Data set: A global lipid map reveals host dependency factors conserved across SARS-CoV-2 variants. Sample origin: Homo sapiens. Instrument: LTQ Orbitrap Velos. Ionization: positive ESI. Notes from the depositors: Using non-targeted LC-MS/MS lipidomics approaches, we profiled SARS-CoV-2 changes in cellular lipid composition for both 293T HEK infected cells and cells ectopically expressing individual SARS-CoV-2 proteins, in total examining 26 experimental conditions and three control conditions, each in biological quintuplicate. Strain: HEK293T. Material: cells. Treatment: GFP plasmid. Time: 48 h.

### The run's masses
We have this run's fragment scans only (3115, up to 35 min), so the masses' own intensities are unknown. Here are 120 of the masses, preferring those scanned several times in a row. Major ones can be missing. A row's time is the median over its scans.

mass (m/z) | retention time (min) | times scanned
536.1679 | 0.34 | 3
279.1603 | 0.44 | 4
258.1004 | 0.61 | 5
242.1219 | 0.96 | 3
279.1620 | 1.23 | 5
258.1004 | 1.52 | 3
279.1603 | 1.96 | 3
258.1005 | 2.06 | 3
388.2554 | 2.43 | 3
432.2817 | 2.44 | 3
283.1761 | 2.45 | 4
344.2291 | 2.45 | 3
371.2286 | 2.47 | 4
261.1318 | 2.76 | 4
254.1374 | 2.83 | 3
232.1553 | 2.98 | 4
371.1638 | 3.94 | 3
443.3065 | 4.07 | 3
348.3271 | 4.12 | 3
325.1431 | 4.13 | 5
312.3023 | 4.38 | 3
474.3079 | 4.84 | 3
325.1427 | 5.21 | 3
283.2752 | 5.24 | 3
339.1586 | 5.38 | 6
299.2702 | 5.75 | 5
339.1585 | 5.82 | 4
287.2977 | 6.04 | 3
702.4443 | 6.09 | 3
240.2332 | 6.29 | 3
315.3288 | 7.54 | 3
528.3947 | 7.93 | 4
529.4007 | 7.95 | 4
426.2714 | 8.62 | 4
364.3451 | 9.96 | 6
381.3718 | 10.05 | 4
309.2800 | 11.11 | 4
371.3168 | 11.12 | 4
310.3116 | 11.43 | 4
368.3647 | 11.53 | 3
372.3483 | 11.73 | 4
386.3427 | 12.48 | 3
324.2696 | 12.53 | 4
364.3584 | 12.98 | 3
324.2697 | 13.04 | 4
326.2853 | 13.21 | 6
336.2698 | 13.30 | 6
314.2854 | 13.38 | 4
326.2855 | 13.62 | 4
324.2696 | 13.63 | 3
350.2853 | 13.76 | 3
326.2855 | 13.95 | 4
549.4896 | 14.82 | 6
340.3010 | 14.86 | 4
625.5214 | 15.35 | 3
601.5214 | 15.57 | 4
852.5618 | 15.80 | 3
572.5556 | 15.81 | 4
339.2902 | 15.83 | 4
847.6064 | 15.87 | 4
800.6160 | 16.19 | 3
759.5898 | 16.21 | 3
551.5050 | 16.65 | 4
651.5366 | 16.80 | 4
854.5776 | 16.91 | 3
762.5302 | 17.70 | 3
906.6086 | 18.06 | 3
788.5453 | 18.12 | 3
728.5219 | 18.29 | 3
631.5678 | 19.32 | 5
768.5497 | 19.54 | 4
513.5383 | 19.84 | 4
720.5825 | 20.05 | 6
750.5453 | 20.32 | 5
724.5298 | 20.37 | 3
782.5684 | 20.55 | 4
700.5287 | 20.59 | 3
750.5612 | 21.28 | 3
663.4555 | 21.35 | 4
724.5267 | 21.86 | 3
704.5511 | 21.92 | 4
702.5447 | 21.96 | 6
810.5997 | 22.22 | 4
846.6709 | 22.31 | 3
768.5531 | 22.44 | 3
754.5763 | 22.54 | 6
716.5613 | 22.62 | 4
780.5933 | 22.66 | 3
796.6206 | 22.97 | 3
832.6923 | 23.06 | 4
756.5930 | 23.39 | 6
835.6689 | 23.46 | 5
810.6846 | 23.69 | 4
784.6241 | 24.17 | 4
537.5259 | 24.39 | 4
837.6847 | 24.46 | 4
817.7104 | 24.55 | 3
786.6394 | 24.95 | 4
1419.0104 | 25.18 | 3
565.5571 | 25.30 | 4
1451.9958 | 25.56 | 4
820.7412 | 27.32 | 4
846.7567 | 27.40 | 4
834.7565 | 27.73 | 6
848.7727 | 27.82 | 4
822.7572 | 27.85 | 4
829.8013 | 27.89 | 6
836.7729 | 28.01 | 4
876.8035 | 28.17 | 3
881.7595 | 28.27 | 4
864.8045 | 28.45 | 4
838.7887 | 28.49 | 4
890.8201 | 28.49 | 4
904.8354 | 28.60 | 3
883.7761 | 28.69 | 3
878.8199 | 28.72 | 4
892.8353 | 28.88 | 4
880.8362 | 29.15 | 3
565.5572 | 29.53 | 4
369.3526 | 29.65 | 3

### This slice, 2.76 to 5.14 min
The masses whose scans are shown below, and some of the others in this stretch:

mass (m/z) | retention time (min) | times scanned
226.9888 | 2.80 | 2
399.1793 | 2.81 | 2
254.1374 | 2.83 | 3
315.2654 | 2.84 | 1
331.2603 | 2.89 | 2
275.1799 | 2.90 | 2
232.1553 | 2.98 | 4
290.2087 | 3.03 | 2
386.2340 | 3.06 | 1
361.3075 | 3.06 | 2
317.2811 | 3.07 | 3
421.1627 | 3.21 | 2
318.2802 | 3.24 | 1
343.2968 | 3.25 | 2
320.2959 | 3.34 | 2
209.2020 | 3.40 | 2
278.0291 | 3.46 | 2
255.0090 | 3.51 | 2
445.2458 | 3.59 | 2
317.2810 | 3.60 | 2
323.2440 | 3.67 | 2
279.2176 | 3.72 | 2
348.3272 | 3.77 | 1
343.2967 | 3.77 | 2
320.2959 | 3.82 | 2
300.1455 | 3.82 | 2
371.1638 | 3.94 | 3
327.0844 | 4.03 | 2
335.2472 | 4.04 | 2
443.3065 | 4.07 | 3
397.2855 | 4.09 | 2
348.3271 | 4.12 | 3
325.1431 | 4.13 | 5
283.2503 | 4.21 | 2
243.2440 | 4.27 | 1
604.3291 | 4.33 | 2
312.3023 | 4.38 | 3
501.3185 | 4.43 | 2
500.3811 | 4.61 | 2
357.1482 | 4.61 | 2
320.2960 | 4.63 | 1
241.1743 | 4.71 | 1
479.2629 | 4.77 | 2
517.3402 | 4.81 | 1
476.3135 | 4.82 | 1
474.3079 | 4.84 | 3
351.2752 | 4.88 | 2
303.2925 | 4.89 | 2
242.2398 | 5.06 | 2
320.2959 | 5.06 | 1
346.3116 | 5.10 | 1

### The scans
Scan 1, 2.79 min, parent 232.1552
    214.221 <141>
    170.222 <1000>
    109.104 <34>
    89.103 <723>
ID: Tentative composition C11H22NO4+. A better scan would help confirm this. Much of the strong signal is not assigned to this ion.

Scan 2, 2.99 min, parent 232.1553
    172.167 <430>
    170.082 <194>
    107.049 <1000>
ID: Tentative composition C11H22NO4+. A better scan would help confirm this. (p = 0.89).
Peaks:
  107.049: C7H7O+
  170.082: C8H12NO3+

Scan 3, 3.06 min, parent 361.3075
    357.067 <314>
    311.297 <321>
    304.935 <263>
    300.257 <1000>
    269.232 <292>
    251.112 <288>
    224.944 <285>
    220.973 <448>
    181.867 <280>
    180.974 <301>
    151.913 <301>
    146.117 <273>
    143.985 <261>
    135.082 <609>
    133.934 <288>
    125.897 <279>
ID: Tentative composition C19H41N2O4+. This ion alone may not settle the call.

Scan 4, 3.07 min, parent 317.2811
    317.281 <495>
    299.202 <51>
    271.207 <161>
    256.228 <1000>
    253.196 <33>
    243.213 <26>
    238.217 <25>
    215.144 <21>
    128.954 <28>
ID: Tentative composition C17H37N2O3+. This ion alone may not settle the call. (p = 0.65).
Peaks:
  256.228: C15H30NO2+ (C2H7NO lost)
  317.281: C17H37N2O3+ precursor

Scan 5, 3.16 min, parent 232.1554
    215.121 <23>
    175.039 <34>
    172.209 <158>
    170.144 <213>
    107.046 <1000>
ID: Tentative composition C11H22NO4+. A better scan would help confirm this. Much of the strong signal is not assigned to this ion.

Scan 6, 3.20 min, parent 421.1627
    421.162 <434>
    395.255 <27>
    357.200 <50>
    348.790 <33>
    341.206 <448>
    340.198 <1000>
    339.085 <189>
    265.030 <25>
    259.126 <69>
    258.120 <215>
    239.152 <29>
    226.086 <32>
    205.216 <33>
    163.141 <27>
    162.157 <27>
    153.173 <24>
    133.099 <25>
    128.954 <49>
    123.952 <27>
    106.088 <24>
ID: Neutral losses: SO3 to 341.206. Formula candidates: C21H29N2O3S2+, score 0.10.

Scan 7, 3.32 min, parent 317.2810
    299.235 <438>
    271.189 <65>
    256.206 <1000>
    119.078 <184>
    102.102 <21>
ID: The ion is C17H37N2O3+. A better scan would help confirm this.

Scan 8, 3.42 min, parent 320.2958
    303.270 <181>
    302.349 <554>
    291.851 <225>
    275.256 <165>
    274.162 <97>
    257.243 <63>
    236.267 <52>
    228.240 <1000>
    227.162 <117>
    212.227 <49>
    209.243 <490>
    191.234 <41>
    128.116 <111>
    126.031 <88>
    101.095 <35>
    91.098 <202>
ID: Tentative composition C21H38NO+. Much of the strong signal is not assigned to this ion.

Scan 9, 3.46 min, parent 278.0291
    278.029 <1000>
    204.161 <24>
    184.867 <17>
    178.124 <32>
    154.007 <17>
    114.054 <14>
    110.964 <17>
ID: Tentative composition C11H13NNaO2S2+. This ion alone may not settle the call.

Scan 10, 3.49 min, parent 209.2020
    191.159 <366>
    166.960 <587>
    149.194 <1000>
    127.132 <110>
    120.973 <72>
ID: Tentative composition C13H25N2+. A better scan would help confirm this. Much of the strong signal is not assigned to this ion.

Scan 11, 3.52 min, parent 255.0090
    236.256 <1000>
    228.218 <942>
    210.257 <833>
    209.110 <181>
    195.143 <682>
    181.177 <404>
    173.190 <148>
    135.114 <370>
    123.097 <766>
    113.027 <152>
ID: Tentative composition C10H11N2S3+. A better scan would help confirm this. Much of the strong signal is not assigned to this ion.

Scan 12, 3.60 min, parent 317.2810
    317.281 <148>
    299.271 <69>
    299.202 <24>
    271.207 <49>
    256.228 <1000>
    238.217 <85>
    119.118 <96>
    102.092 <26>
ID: Likely formula C17H36N2O3 ([M+H]+, ion C17H37N2O3+). (p = 0.85).
Ranked candidates for C17H36N2O3 [M+H]+:
  O=C(CCCCCCCCCCCO)NCCCNCCO (in silico) (0.08)
  CCCCCCCCCC(O)CC(=O)NCCCNCCO (in silico) (0.07)
  other (0.85)
Peaks:
  119.118: C5H15N2O+
  238.217: C15H28NO+
  256.228: C15H30NO2+ (C2H7NO lost)
  299.271: C17H35N2O2+ (H2O lost)
  317.281: C17H37N2O3+ precursor

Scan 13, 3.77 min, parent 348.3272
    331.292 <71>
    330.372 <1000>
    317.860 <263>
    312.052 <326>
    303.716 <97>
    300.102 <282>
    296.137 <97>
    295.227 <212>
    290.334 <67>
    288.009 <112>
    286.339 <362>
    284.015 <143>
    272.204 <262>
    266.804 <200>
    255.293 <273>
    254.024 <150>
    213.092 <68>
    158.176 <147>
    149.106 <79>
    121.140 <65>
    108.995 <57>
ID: The ion is C23H42NO+. A better scan would help confirm this. Much of the strong signal is not assigned to this ion.

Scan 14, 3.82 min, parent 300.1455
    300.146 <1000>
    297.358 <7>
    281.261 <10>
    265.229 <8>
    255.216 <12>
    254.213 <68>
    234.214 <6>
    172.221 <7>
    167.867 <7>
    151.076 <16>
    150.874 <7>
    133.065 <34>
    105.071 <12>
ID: Fragments with one fitting formula: 151.076 C9H11O2+, 105.071 C8H9+.

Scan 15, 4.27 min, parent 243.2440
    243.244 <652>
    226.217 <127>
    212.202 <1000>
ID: Likely formula C14H30N2O ([M+H]+, ion C14H31N2O+). (p = 0.89).
Ranked candidates for C14H30N2O [M+H]+:
  N-[3-(methylamino)propyl]decanamide, CCCCCCCCCC(=O)NCCCNC (in silico) (0.10)
  N-methyl-N-[2-(methylamino)ethyl]decanamide, CCCCCCCCCC(=O)N(C)CCNC (0.04)
  N-(4-aminobutyl)decanamide, CCCCCCCCCC(=O)NCCCCN (in silico) (0.03)
  other (0.83)
Peaks:
  212.202: C13H26NO+ (CH5N lost)
  226.217: C14H28NO+ (NH3 lost)
  243.244: C14H31N2O+ precursor

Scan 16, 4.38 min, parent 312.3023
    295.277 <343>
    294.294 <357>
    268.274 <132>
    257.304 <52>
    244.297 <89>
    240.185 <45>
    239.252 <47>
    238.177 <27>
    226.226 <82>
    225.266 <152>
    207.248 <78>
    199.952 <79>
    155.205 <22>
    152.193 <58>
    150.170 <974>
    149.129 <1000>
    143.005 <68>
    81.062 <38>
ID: Neutral losses: NH3 to 295.277.

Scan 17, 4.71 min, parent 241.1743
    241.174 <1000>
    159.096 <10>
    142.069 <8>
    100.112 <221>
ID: Likely N,N'-Dicyclohexylthiourea, S=C(NC1CCCCC1)NC1CCCCC1 (C13H24N2S, [M+H]+). (p = 0.83).
Ranked candidates for C13H24N2S [M+H]+:
  N,N'-Dicyclohexylthiourea, S=C(NC1CCCCC1)NC1CCCCC1 (0.83)
  other (0.17)
Peaks:
  100.112: C6H14N+ (*NC1CCCCC1)
  159.096: C7H15N2S+ (*NC(=S)NC1CCCCC1)
  241.174: C13H25N2S+ precursor

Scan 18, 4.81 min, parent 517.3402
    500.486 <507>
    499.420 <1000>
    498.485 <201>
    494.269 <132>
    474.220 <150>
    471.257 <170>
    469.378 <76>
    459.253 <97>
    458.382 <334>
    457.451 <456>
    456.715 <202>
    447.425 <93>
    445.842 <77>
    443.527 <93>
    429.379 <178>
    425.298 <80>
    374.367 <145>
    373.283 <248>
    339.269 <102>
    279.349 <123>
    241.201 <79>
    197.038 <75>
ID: Tentative composition C28H45N4O5+. A better scan would help confirm this. Much of the strong signal is not assigned to this ion.

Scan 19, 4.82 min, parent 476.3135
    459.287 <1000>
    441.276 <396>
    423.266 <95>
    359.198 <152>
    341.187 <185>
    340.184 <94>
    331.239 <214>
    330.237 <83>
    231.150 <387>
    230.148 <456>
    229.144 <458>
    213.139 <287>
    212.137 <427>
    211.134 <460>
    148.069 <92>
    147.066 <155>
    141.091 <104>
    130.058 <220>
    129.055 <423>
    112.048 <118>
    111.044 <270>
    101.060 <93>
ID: Neutral losses: NH3 to 459.287, H2O + NH3 to 441.276. Formula candidates: C26H42N3O5+, score 0.86. Under C26H42N3O5+: assigned product ions: 459.287 C26H39N2O5+, 441.276 C26H37N2O4+, 423.266 C26H35N2O3+, 359.198 C20H27N2O4+, 331.239 C20H31N2O2+, 231.150 C14H19N2O+, 229.144 C12H21O4+, 213.139 C14H17N2+, 211.134 C12H19O3+, 147.066 C6H11O4+, 141.091 C8H13O2+, 129.055 C6H9O3+, 111.044 C6H7O2+, 101.060 C5H9O2+.

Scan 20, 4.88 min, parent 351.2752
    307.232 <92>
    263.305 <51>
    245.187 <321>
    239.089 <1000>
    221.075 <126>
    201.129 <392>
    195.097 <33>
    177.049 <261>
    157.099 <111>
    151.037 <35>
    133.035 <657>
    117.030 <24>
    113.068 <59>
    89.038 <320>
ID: The ion is C18H39O6+. A better scan would help confirm this. Much of the strong signal is not assigned to this ion.

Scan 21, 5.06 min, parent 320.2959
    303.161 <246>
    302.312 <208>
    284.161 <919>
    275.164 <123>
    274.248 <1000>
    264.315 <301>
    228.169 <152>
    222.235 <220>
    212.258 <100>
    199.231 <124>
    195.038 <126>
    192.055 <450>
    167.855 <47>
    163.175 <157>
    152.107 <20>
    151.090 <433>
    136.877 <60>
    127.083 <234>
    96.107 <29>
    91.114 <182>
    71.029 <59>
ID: Tentative composition C21H38NO+. A better scan would help confirm this. Much of the strong signal is not assigned to this ion.

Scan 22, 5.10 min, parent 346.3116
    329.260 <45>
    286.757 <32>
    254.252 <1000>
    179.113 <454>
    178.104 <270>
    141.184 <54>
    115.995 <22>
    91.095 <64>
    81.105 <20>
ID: Tentative composition C23H40NO+. A better scan would help confirm this. Much of the strong signal is not assigned to this ion.

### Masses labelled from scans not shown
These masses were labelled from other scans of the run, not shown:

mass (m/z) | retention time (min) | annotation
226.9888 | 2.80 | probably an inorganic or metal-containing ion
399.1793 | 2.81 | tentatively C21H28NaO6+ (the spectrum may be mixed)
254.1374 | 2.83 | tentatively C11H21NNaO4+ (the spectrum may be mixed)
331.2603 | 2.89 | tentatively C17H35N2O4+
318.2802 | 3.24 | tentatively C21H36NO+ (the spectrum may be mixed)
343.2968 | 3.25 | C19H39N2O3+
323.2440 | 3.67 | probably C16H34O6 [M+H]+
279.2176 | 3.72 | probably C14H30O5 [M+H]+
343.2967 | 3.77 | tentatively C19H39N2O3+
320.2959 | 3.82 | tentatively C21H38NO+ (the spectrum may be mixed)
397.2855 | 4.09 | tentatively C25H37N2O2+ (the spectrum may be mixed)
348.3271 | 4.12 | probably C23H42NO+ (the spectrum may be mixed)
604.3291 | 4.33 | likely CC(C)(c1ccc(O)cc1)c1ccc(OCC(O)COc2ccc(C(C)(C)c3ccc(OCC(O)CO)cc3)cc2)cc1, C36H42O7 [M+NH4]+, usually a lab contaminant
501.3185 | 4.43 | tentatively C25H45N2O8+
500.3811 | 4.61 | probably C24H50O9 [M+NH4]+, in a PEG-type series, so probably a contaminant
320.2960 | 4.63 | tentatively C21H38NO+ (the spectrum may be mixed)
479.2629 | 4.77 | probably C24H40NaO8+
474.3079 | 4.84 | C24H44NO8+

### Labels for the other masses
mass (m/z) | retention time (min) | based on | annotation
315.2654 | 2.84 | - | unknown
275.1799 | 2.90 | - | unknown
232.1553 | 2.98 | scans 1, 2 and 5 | tentatively C11H22NO4+ (the spectrum may be mixed)
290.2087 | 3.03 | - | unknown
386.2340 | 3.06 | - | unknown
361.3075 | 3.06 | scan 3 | tentatively C19H41N2O4+
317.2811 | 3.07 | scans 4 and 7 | tentatively C17H37N2O3+
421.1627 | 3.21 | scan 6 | unknown
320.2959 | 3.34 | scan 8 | tentatively C21H38NO+ (the spectrum may be mixed)
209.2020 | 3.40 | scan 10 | tentatively C13H25N2+ (the spectrum may be mixed)
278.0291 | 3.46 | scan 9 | tentatively C11H13NNaO2S2+
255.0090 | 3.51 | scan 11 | tentatively C10H11N2S3+ (the spectrum may be mixed)
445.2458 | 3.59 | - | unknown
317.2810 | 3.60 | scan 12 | probably C17H36N2O3 [M+H]+
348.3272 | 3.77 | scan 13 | probably C23H42NO+ (the spectrum may be mixed)
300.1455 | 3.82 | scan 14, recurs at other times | unknown (perhaps background, or a peak's tail)
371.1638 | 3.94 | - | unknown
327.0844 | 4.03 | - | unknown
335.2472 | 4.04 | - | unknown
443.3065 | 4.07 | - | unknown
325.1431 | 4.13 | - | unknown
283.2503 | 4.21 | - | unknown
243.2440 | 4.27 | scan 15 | probably C14H30N2O [M+H]+
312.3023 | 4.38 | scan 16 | unknown
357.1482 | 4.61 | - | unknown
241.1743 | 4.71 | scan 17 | likely N,N'-Dicyclohexylthiourea, C13H24N2S [M+H]+, usually a lab contaminant
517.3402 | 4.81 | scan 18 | tentatively C28H45N4O5+ (the spectrum may be mixed)
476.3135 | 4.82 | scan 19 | unknown
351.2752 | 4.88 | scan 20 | probably C18H39O6+ (the spectrum may be mixed)
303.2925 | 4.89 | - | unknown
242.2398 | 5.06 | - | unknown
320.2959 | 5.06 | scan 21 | tentatively C21H38NO+ (the spectrum may be mixed)
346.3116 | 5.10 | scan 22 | tentatively C23H40NO+ (the spectrum may be mixed)